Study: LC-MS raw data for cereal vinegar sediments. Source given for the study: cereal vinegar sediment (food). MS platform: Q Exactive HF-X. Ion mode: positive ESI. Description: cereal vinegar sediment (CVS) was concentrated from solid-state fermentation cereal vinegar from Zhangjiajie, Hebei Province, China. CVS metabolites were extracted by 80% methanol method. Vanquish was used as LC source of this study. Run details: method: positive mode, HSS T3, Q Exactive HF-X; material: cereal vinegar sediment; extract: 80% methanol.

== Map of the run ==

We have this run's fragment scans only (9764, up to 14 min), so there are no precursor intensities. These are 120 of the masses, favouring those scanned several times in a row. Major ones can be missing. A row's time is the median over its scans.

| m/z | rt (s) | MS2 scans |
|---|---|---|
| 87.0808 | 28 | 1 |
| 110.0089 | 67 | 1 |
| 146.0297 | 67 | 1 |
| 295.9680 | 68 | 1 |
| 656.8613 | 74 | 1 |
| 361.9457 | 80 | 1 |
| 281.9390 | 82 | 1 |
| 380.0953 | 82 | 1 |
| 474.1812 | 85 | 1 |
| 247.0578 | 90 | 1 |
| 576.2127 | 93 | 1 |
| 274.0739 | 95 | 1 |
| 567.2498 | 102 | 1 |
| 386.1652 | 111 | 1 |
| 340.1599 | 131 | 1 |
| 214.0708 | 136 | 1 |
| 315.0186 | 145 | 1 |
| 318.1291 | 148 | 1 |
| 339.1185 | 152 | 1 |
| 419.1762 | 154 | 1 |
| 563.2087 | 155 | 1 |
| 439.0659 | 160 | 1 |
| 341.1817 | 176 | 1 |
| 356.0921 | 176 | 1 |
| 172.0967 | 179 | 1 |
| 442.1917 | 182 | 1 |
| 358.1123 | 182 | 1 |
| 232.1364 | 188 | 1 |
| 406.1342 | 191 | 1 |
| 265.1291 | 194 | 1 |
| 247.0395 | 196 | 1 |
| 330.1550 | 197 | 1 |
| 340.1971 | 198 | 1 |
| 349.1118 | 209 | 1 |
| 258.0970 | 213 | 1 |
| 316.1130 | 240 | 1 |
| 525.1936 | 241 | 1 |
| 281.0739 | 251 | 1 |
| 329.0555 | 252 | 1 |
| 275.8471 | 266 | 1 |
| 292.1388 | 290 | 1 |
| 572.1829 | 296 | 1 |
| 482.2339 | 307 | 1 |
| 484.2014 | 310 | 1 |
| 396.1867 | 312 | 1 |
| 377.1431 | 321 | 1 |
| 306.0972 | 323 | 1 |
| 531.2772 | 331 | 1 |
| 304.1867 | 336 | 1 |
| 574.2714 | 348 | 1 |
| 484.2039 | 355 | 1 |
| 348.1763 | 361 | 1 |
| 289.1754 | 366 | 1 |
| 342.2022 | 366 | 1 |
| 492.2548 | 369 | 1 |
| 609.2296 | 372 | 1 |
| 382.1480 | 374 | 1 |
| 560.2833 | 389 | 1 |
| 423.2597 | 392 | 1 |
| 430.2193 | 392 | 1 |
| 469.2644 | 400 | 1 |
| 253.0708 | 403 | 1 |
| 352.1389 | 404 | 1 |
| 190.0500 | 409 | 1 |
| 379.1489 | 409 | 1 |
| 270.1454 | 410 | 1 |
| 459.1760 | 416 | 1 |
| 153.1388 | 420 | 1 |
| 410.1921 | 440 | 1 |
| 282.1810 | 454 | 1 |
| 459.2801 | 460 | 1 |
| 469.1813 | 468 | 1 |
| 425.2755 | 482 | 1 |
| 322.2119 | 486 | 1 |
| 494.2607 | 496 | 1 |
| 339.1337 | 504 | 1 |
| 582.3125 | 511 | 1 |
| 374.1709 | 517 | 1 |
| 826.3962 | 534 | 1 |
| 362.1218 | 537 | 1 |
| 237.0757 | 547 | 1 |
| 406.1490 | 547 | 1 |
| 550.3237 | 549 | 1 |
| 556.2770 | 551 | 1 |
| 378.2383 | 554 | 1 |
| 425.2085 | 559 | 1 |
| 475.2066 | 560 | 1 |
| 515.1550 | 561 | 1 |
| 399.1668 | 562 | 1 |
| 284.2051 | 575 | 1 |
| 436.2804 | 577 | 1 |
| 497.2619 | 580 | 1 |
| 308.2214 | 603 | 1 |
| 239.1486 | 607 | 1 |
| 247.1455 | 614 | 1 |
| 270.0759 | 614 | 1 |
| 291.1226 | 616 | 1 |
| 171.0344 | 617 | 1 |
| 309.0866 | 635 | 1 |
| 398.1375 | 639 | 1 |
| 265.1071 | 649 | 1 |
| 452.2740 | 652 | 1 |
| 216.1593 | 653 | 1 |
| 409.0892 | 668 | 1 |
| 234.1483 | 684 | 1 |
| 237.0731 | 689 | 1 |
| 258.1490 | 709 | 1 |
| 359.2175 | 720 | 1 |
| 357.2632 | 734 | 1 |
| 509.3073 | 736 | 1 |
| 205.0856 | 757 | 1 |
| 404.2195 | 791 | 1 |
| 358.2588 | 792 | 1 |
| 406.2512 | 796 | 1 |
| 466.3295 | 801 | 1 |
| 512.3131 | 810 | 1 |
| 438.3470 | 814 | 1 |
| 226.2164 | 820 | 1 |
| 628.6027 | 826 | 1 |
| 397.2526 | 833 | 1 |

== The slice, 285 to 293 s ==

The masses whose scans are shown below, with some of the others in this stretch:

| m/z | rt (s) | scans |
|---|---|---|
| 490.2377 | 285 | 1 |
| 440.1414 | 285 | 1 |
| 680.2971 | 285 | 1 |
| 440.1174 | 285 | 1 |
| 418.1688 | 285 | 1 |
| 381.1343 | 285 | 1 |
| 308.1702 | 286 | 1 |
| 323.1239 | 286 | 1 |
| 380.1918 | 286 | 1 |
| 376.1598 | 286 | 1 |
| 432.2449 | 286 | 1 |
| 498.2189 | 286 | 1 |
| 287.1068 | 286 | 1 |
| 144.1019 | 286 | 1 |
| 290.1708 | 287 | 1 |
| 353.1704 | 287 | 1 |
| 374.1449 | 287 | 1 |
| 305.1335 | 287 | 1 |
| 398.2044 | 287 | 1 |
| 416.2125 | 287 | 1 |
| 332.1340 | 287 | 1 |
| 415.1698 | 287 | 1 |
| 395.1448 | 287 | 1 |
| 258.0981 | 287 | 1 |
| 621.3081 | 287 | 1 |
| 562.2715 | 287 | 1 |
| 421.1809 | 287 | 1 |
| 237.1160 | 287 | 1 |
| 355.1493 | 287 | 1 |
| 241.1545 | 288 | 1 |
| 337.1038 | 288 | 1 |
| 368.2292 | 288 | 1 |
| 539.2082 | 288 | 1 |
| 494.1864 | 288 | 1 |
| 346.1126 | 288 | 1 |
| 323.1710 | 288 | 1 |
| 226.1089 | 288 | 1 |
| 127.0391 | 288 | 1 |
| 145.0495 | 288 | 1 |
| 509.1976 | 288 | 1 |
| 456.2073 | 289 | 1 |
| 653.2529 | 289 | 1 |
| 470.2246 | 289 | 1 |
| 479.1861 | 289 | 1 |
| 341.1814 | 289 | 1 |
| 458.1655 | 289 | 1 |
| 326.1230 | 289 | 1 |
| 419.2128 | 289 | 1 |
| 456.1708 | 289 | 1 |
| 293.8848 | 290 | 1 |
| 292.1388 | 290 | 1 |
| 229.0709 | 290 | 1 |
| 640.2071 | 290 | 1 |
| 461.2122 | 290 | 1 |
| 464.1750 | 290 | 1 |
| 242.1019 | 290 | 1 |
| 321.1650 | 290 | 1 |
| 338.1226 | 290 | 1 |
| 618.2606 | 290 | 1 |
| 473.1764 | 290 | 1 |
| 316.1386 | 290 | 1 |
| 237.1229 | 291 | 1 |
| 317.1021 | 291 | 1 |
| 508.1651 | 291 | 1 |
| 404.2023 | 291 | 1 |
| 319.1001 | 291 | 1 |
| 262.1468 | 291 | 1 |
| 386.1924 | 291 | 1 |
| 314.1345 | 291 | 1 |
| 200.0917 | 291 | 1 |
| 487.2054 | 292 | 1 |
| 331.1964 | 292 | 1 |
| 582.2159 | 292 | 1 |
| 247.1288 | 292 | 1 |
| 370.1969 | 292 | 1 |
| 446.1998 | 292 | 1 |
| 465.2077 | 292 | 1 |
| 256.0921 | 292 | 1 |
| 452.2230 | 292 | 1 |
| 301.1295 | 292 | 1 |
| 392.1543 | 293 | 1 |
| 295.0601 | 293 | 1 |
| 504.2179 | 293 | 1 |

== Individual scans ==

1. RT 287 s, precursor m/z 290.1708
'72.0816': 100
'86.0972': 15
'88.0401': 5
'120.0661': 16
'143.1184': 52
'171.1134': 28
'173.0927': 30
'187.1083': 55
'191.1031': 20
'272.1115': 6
Tentatively Val-Ala-Thr, CC(NC(=O)C(N)C(C)C)C(=O)NC(C(=O)O)C(C)O or a related isomer (C12H23N3O5, [M+H]+).
Peak formulas, by exact mass: 72.0816 C4H10N+ | 86.0972 C5H12N+ | 88.0401 C3H6NO2+ | 120.0661 C4H10NO3+ | 143.1184 C7H15N2O+ | 171.1134 C8H15N2O2+ | 173.0927 C7H13N2O3+ | 187.1083 C8H15N2O3+ | 191.1031 C7H15N2O4+

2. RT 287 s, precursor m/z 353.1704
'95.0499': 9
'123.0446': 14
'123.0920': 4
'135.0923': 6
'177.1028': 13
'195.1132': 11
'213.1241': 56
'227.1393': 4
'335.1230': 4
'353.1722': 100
Tentative composition C17H25N2O6+.
Peak formulas, by exact mass: 95.0499 C6H7O+ | 123.0446 C7H7O2+ | 123.0920 C7H11N2+ | 135.0923 C8H11N2+ | 177.1028 C10H13N2O+ | 195.1132 C10H15N2O2+ | 213.1241 C10H17N2O3+ | 227.1393 C11H19N2O3+ | 353.1722 precursor

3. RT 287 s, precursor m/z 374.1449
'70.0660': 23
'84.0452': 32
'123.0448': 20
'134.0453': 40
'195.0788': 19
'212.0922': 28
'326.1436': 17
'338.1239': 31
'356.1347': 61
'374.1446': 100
Tentative composition C16H24NO9+. A better scan would help confirm this.
Peak formulas, by exact mass: 70.0660 C4H8N+ | 84.0452 C4H6NO+ | 123.0448 C7H7O2+ | 134.0453 C4H8NO4+ | 212.0922 C10H14NO4+ | 338.1239 C16H20NO7+ | 356.1347 C16H22NO8+ | 374.1446 precursor

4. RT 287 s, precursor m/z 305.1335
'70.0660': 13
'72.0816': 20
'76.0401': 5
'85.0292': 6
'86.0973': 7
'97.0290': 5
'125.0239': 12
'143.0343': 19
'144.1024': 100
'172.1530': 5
Ranked ion formulas (unconfirmed): C12H21N2O7+ 0.87. Top candidate: [M+H]+ of C12H20N2O7. Assuming C12H21N2O7+: assigned ions: 144.1024 C7H14NO2+, 143.0343 C6H7O4+, 125.0239 C6H5O3+, 97.0290 C5H5O2+, 86.0973 C5H12N+, 85.0292 C4H5O2+, 76.0401 C2H6NO2+, 72.0816 C4H10N+, 70.0660 C4H8N+. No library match.

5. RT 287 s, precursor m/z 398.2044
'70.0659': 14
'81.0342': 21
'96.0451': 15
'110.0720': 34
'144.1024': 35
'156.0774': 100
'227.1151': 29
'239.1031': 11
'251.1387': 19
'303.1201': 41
Likely formula C17H27N5O6 ([M+H]+, ion C17H28N5O6+).
Peak formulas, by exact mass: 70.0659 C4H8N+ | 81.0342 C5H5O+ | 96.0451 C5H6NO+ | 110.0720 C5H8N3+ | 144.1024 C7H14NO2+ | 156.0774 C6H10N3O2+ | 227.1151 C9H15N4O3+ | 239.1031 C11H15N2O4+ | 251.1387 C11H17N5O2+•

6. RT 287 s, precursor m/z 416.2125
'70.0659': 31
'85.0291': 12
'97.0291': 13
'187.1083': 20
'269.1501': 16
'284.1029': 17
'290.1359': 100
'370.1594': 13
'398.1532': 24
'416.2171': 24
Small ions: 97.0291 C5H5O2+, 85.0291 C4H5O2+, 70.0659 C4H8N+. Possible markers: 70.0659 (proline immonium). Formula: undetermined. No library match.

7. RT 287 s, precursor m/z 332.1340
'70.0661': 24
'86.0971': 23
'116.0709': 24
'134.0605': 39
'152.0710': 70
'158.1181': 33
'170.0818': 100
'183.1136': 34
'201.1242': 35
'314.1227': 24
Tentative composition C14H22NO8+.
Peak formulas, by exact mass: 70.0661 C4H8N+ | 86.0971 C5H12N+ | 116.0709 C5H10NO2+ | 134.0605 C8H8NO+ | 152.0710 C8H10NO2+ | 158.1181 C8H16NO2+ | 170.0818 C8H12NO3+

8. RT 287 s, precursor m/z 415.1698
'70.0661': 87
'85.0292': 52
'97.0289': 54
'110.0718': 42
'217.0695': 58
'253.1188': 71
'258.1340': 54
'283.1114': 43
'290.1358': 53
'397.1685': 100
Precursor loses C6H10O5 to 253.1188. Small ions: 110.0718 C5H8N3+, 97.0289 C5H5O2+, 85.0292 C4H5O2+. Possible markers: 110.0718 (histidine immonium). Formula: undetermined. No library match.

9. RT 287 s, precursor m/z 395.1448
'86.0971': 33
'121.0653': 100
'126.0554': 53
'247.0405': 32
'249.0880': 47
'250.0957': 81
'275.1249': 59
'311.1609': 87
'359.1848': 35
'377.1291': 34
Precursor loses C6H10O4 to 249.0880. Ranked ion formulas (unconfirmed): C18H23N2O8+ 0.53. Top candidate: [M+H]+ of C18H22N2O8. Assuming C18H23N2O8+: fragments: 311.1609 C15H23N2O5+, 275.1249 C11H19N2O6+, 249.0880 C12H13N2O4+, 126.0554 C6H8NO2+, 121.0653 C8H9O+, 86.0971 C5H12N+. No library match.

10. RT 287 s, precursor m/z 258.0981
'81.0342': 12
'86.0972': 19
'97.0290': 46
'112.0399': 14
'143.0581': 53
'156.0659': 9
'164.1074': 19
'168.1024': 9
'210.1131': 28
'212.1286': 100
Tentative composition C11H16NO6+. Another ion of the same compound would help confirm this.
Peak formulas, by exact mass: 81.0342 C5H5O+ | 86.0972 C5H12N+ | 97.0290 C5H5O2+ | 112.0399 C5H6NO2+ | 156.0659 C7H10NO3+ | 168.1024 C9H14NO2+

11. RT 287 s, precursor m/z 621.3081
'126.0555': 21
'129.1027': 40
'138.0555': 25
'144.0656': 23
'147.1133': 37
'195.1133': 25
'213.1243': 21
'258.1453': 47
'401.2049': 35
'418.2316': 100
Precursor loses C8H13NO5 to 418.2316. Small ions: 147.1133 C6H15N2O2+, 144.0656 C6H10NO3+, 138.0555 C7H8NO2+, 129.1027 C6H13N2O+, 126.0555 C6H8NO2+. Formula: undetermined. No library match.

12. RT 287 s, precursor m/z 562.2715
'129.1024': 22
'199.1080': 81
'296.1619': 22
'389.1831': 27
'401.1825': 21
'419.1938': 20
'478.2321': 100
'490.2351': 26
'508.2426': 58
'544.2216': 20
Precursor loses 3 H2O to 508.2426. Small ions: 129.1024 C6H13N2O+. Ranked ion formulas (unconfirmed): C23H40N5O11+ 0.22. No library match.

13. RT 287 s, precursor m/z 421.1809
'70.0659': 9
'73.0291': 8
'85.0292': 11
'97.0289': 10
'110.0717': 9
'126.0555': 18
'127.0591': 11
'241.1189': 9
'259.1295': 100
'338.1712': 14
Likely formula C17H28N2O10 ([M+H]+, ion C17H29N2O10+).
Peak formulas, by exact mass: 70.0659 C4H8N+ | 73.0291 C3H5O2+ | 85.0292 C4H5O2+ | 97.0289 C5H5O2+ | 126.0555 C6H8NO2+ | 241.1189 C11H17N2O4+ | 259.1295 C11H19N2O5+

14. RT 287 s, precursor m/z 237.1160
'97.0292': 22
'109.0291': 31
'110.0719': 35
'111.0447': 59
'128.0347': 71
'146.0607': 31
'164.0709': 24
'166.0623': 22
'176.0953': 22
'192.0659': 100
Small ions: 110.0719 C5H8N3+. Possible markers: 110.0719 (histidine immonium). Formula: undetermined. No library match.

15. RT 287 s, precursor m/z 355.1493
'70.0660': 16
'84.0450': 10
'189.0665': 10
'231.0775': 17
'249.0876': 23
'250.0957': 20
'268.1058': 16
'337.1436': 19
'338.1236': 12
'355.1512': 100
Tentative composition C16H23N2O7+. Another ion of the same compound would help confirm this.
Peak formulas, by exact mass: 70.0660 C4H8N+ | 84.0450 C4H6NO+ | 189.0665 C10H9N2O2+ | 249.0876 C12H13N2O4+ | 250.0957 C12H14N2O4+• | 268.1058 C12H16N2O5+• | 355.1512 precursor

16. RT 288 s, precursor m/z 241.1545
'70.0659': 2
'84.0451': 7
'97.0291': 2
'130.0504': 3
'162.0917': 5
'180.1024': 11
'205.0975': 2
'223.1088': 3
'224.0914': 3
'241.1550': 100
Ion formula C12H21N2O3+; adduct and structure open.
Peak formulas, by exact mass: 70.0659 C4H8N+ | 84.0451 C4H6NO+ | 97.0291 C5H5O2+ | 130.0504 C5H8NO3+ | 162.0917 C10H12NO+ | 180.1024 C10H14NO2+ | 241.1550 precursor

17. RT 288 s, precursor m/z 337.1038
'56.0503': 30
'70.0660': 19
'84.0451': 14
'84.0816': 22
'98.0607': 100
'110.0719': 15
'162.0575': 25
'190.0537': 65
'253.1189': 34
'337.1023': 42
Small ions: 110.0719 C5H8N3+, 98.0607 C5H8NO+, 84.0816 C5H10N+, 84.0451 C4H6NO+, 70.0660 C4H8N+, 56.0503 C3H6N+. Possible markers: 110.0719 (histidine immonium), 84.0816 (lysine or pipecolate immonium), 70.0660 (proline immonium). Ranked ion formulas (unconfirmed): C15H17N2O7+ 0.41. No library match.

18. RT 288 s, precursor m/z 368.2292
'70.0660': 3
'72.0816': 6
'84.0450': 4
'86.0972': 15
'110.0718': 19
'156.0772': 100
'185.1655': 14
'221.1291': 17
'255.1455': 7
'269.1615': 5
Likely formula C17H29N5O4 ([M+H]+, ion C17H30N5O4+). Class: Polypeptides.
Peak formulas, by exact mass: 72.0816 C4H10N+ | 86.0972 C5H12N+ | 110.0718 C5H8N3+ | 156.0772 C6H10N3O2+ | 185.1655 C10H21N2O+ | 221.1291 C12H17N2O2+ | 255.1455 C11H19N4O3+ | 269.1615 C12H21N4O3+

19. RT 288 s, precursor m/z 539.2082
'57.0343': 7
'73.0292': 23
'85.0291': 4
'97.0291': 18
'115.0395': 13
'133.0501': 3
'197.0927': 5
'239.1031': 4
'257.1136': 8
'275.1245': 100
Ion formula C21H35N2O14+; adduct and structure open.
Peak formulas, by exact mass: 57.0343 C3H5O+ | 73.0292 C3H5O2+ | 85.0291 C4H5O2+ | 97.0291 C5H5O2+ | 115.0395 C5H7O3+ | 197.0927 C9H13N2O3+ | 257.1136 C11H17N2O5+ | 275.1245 C11H19N2O6+

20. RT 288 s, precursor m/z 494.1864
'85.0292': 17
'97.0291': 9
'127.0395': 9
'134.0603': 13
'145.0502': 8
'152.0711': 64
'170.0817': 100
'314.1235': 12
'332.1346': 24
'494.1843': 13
Likely formula C20H31NO13 ([M+H]+, ion C20H32NO13+).
Peak formulas, by exact mass: 85.0292 C4H5O2+ | 97.0291 C5H5O2+ | 127.0395 C6H7O3+ | 134.0603 C8H8NO+ | 145.0502 C6H9O4+ | 152.0711 C8H10NO2+ | 170.0817 C8H12NO3+ | 332.1346 C14H22NO8+ | 494.1843 precursor

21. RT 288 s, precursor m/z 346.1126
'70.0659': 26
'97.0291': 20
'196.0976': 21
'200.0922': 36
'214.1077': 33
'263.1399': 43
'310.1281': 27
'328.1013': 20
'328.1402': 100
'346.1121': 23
Small ions: 97.0291 C5H5O2+, 70.0659 C4H8N+. Possible markers: 70.0659 (proline immonium). Formula: undetermined. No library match.

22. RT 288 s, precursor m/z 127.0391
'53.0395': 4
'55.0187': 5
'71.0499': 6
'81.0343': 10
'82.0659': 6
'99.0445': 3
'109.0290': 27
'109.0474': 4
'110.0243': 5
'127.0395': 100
Ion formula C6H7O3+; adduct and structure open.
Peak formulas, by exact mass: 53.0395 C4H5+ | 55.0187 C3H3O+ | 71.0499 C4H7O+ | 81.0343 C5H5O+ | 99.0445 C5H7O2+ | 109.0290 C6H5O2+ | 127.0395 precursor

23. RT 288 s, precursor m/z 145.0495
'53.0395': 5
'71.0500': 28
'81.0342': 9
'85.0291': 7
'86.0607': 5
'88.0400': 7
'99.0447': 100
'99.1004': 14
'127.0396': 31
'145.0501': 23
Ion formula C6H9O4+; adduct and structure open.
Peak formulas, by exact mass: 53.0395 C4H5+ | 71.0500 C4H7O+ | 81.0342 C5H5O+ | 85.0291 C4H5O2+ | 99.0447 C5H7O2+ | 127.0396 C6H7O3+ | 145.0501 precursor

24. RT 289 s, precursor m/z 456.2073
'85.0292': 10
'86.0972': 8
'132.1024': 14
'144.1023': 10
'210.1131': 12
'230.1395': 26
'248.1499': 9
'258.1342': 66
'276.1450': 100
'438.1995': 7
Ion formula C18H34NO12+; adduct and structure open.
Peak formulas, by exact mass: 85.0292 C4H5O2+ | 86.0972 C5H12N+ | 132.1024 C6H14NO2+ | 144.1023 C7H14NO2+ | 210.1131 C11H16NO3+ | 230.1395 C11H20NO4+ | 248.1499 C11H22NO5+ | 258.1342 C12H20NO5+ | 276.1450 C12H22NO6+ | 438.1995 C18H32NO11+

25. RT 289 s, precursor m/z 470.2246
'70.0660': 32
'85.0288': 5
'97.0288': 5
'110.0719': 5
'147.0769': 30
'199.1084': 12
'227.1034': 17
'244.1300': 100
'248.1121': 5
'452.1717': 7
Ion formula C20H32N5O8+; adduct and structure open. Class: Polypeptides.
Peak formulas, by exact mass: 70.0660 C4H8N+ | 85.0288 C4H5O2+ | 97.0288 C5H5O2+ | 110.0719 C5H8N3+ | 147.0769 C5H11N2O3+ | 199.1084 C9H15N2O3+ | 227.1034 C10H15N2O4+ | 244.1300 C10H18N3O4+

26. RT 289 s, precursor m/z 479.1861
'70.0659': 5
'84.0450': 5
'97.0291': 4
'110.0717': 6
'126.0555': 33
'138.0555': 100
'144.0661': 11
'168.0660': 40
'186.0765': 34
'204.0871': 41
Ion formula C19H31N2O12+; adduct and structure open.
Peak formulas, by exact mass: 70.0659 C4H8N+ | 84.0450 C4H6NO+ | 97.0291 C5H5O2+ | 126.0555 C6H8NO2+ | 138.0555 C7H8NO2+ | 144.0661 C6H10NO3+ | 168.0660 C8H10NO3+ | 186.0765 C8H12NO4+ | 204.0871 C8H14NO5+

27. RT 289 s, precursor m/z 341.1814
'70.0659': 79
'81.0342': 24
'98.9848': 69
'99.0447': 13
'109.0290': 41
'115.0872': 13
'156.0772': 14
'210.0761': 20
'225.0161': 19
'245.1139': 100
Likely formula C15H24N4O5 ([M+H]+, ion C15H25N4O5+).
Peak formulas, by exact mass: 70.0659 C4H8N+ | 81.0342 C5H5O+ | 99.0447 C5H7O2+ | 109.0290 C6H5O2+ | 115.0872 C5H11N2O+ | 156.0772 C6H10N3O2+ | 210.0761 C10H12NO4+ | 245.1139 C10H17N2O5+

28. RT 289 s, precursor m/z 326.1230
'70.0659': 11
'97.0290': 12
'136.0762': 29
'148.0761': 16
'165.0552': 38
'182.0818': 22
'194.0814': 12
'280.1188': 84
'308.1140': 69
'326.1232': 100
Ion formula C15H20NO7+; adduct and structure open. Class: Carboxylic acids and derivatives.
Peak formulas, by exact mass: 70.0659 C4H8N+ | 97.0290 C5H5O2+ | 136.0762 C8H10NO+ | 148.0761 C9H10NO+ | 165.0552 C9H9O3+ | 182.0818 C9H12NO3+ | 194.0814 C10H12NO3+ | 280.1188 C14H18NO5+ | 308.1140 C15H18NO6+ | 326.1232 precursor

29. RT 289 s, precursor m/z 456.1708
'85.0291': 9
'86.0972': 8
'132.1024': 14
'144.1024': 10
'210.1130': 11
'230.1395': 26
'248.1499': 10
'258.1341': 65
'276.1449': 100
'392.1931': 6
Tentative composition C17H30NO13+. Another ion of the same compound would help confirm this.
Peak formulas, by exact mass: 85.0291 C4H5O2+ | 86.0972 C5H12N+ | 132.1024 C6H14NO2+ | 144.1024 C7H14NO2+ | 210.1130 C11H16NO3+ | 230.1395 C11H20NO4+ | 248.1499 C11H22NO5+ | 258.1341 C12H20NO5+ | 276.1449 C12H22NO6+

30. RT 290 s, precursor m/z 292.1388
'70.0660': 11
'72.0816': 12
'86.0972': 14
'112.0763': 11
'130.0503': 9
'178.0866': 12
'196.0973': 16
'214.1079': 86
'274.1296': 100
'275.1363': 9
Likely formula C12H21NO7 ([M+H]+, ion C12H22NO7+).
Peak formulas, by exact mass: 70.0660 C4H8N+ | 72.0816 C4H10N+ | 86.0972 C5H12N+ | 112.0763 C6H10NO+ | 130.0503 C5H8NO3+ | 178.0866 C10H12NO2+ | 196.0973 C10H14NO3+ | 214.1079 C10H16NO4+ | 274.1296 C12H20NO6+

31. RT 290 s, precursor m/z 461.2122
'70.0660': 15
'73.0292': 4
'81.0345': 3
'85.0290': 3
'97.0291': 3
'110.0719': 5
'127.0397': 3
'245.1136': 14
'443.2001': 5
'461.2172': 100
Small ions: 127.0397 C6H7O3+, 110.0719 C5H8N3+, 97.0291 C5H5O2+, 85.0290 C4H5O2+, 73.0292 C3H5O2+, 70.0660 C4H8N+. Possible markers: 110.0719 (histidine immonium), 70.0660 (proline immonium). Formula: undetermined. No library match.

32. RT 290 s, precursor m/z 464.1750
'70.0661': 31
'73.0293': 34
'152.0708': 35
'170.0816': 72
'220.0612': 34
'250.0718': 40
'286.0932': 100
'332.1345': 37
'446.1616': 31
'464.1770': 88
Precursor loses C5H8O4 to 332.1345. Small ions: 170.0816 C8H12NO3+, 73.0293 C3H5O2+. Formula: undetermined. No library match.

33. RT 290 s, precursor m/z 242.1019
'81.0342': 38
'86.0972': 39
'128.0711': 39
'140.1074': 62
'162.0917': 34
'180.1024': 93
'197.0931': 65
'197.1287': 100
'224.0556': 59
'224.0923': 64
Precursor loses H2O to 224.0923. Small ions: 162.0917 C10H12NO+, 140.1074 C8H14NO+, 128.0711 C6H10NO2+, 86.0972 C5H12N+, 81.0342 C5H5O+. Possible markers: 86.0972 (leucine or isoleucine immonium). Formula: undetermined. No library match.

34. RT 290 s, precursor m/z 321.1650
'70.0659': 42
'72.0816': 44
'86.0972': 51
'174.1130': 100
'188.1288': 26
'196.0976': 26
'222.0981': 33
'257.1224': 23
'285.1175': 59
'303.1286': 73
Small ions: 174.1130 C8H16NO3+, 86.0972 C5H12N+, 72.0816 C4H10N+, 70.0659 C4H8N+. Possible markers: 86.0972 (leucine or isoleucine immonium), 70.0659 (proline immonium). Formula: undetermined. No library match.

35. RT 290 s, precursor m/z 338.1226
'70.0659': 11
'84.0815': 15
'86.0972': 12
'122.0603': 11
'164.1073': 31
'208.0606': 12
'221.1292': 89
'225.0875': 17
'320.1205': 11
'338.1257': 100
Small ions: 164.1073 C10H14NO+, 122.0603 C7H8NO+, 86.0972 C5H12N+, 84.0815 C5H10N+, 70.0659 C4H8N+. Possible markers: 84.0815 (lysine or pipecolate immonium). Formula: undetermined. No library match.

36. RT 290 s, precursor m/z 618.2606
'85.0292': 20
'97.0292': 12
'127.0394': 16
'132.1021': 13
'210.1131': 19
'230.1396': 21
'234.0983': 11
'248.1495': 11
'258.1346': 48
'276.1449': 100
Likely formula C24H43NO17 ([M+H]+, ion C24H44NO17+).
Peak formulas, by exact mass: 85.0292 C4H5O2+ | 97.0292 C5H5O2+ | 127.0394 C6H7O3+ | 132.1021 C6H14NO2+ | 210.1131 C11H16NO3+ | 230.1396 C11H20NO4+ | 234.0983 C9H16NO6+ | 248.1495 C11H22NO5+ | 258.1346 C12H20NO5+ | 276.1449 C12H22NO6+

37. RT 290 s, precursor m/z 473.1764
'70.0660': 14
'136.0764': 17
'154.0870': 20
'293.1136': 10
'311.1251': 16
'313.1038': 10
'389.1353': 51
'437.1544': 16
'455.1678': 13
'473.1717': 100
Precursor loses H2O to 455.1678, C6H10O5 to 311.1251, C6H12O6 to 293.1136. Small ions: 154.0870 C8H12NO2+, 136.0764 C8H10NO+, 70.0660 C4H8N+. Possible markers: 136.0764 (tyrosine immonium), 70.0660 (proline immonium). Formula: undetermined. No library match.

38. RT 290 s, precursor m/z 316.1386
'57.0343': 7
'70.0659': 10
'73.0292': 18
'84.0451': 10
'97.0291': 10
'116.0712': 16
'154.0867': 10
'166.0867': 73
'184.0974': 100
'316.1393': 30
Level 4: C14H21NO7 | [M+H]+.
Peak formulas, by exact mass: 57.0343 C3H5O+ | 70.0659 C4H8N+ | 73.0292 C3H5O2+ | 84.0451 C4H6NO+ | 97.0291 C5H5O2+ | 116.0712 C5H10NO2+ | 154.0867 C8H12NO2+ | 166.0867 C9H12NO2+ | 184.0974 C9H14NO3+ | 316.1393 precursor

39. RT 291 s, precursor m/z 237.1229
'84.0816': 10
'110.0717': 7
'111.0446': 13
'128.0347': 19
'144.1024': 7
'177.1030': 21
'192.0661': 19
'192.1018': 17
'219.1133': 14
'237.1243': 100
Ion formula C12H17N2O3+; adduct and structure open.
Peak formulas, by exact mass: 84.0816 C5H10N+ | 111.0446 C6H7O2+ | 128.0347 C5H6NO3+ | 144.1024 C7H14NO2+ | 177.1030 C10H13N2O+ | 192.0661 C10H10NO3+ | 192.1018 C11H14NO2+ | 219.1133 C12H15N2O2+ | 237.1243 precursor

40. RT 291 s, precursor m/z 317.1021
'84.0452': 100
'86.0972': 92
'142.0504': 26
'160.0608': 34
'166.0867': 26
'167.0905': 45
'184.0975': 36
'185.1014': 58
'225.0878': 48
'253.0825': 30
Small ions: 142.0504 C6H8NO3+, 86.0972 C5H12N+, 84.0452 C4H6NO+. Possible markers: 86.0972 (leucine or isoleucine immonium), 84.0452 (glutamate or glutamine fragment). Formula: undetermined. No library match.

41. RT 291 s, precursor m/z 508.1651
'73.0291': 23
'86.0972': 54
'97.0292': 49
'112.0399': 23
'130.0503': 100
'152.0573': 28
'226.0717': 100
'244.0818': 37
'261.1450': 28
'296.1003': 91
Tentative composition C20H30NO14+.
Peak formulas, by exact mass: 73.0291 C3H5O2+ | 97.0292 C5H5O2+ | 226.0717 C10H12NO5+ | 244.0818 C10H14NO6+

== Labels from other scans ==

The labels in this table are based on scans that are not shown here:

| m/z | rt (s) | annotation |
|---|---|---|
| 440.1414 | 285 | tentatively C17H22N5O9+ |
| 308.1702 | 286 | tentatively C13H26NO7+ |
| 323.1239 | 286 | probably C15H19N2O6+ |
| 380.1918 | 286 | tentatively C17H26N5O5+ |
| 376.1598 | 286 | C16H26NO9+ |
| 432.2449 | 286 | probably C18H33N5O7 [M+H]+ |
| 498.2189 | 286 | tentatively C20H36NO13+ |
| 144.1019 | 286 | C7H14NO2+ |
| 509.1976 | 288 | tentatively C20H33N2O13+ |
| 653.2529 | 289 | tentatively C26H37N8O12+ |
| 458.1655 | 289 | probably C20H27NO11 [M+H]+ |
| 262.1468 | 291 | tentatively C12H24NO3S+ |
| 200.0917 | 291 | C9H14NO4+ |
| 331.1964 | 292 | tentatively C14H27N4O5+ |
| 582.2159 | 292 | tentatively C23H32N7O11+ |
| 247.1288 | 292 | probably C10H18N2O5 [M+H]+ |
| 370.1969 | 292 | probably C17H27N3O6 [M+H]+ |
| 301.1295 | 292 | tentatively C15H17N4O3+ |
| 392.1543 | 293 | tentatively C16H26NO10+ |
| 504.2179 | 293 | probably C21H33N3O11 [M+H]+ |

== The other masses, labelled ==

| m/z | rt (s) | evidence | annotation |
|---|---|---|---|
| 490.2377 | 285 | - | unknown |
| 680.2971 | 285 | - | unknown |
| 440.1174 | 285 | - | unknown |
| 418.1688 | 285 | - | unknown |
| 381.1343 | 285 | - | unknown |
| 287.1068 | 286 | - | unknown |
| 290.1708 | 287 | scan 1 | tentatively Val-Ala-Thr or an isomer, C12H23N3O5 [M+H]+ |
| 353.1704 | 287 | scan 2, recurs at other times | tentatively C17H25N2O6+ (perhaps background, or a peak's tail) |
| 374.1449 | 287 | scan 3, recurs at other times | tentatively C16H24NO9+ (perhaps background, or a peak's tail) |
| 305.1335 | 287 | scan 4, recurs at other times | unknown (perhaps background, or a peak's tail) |
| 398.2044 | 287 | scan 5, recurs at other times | probably C17H27N5O6 [M+H]+ (perhaps background, or a peak's tail) |
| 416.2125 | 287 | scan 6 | unknown |
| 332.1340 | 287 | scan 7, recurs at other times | tentatively C14H22NO8+ (perhaps background, or a peak's tail) |
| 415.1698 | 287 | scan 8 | unknown |
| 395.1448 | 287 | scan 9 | unknown |
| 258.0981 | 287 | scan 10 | tentatively C11H16NO6+ |
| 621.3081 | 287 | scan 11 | unknown |
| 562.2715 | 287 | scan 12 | unknown |
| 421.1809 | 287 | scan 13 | probably C17H28N2O10 [M+H]+ |
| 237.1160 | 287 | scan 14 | unknown |
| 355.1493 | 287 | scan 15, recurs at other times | tentatively C16H23N2O7+ (perhaps background, or a peak's tail) |
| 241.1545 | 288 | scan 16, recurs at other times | C12H21N2O3+ (perhaps background, or a peak's tail) |
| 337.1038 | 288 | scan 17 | unknown |
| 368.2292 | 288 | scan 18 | probably C17H29N5O4 [M+H]+ |
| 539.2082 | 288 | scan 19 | C21H35N2O14+ |
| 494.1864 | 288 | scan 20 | probably C20H31NO13 [M+H]+ |
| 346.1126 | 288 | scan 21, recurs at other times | unknown (perhaps background, or a peak's tail) |
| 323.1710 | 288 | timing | probably [M+H-H2O]+ of the molecule that gives 341.1814 (C15H24N4O5) |
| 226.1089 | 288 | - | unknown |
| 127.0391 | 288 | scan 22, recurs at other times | C6H7O3+ (perhaps background, or a peak's tail) |
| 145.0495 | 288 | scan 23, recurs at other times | C6H9O4+ (perhaps background, or a peak's tail) |
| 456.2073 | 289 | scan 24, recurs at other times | C18H34NO12+ (perhaps background, or a peak's tail) |
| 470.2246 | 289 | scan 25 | C20H32N5O8+ |
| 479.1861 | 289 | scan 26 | C19H31N2O12+ |
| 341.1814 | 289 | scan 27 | probably C15H24N4O5 [M+H]+ |
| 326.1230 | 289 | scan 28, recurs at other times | C15H20NO7+ (perhaps background, or a peak's tail) |
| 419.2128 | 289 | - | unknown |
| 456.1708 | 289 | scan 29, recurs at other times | tentatively C17H30NO13+ (perhaps background, or a peak's tail) |
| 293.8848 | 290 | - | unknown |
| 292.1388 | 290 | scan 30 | probably C12H21NO7 [M+H]+ |
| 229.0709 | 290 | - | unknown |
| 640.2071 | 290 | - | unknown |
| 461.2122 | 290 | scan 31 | unknown |
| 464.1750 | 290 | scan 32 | unknown |
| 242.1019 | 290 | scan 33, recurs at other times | unknown (perhaps background, or a peak's tail) |
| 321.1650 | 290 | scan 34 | unknown |
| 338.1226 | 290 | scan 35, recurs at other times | unknown (perhaps background, or a peak's tail) |
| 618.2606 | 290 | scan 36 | probably C24H43NO17 [M+H]+ |
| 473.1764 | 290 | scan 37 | unknown |
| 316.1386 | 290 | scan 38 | probably C14H21NO7 [M+H]+ |
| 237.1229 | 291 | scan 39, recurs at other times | C12H17N2O3+ (perhaps background, or a peak's tail) |
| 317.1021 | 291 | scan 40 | unknown |
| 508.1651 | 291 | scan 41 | tentatively C20H30NO14+ |
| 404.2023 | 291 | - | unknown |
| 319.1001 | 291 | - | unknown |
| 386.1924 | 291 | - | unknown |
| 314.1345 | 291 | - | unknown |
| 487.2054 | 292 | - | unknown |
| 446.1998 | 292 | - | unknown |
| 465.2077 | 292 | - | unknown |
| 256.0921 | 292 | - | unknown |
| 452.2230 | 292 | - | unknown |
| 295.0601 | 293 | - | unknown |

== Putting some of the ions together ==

- At 289 s, 2 masses probably come from one molecule, C15H24N4O5: 341.1814 [M+H]+ and 323.1710 [M+H-H2O]+.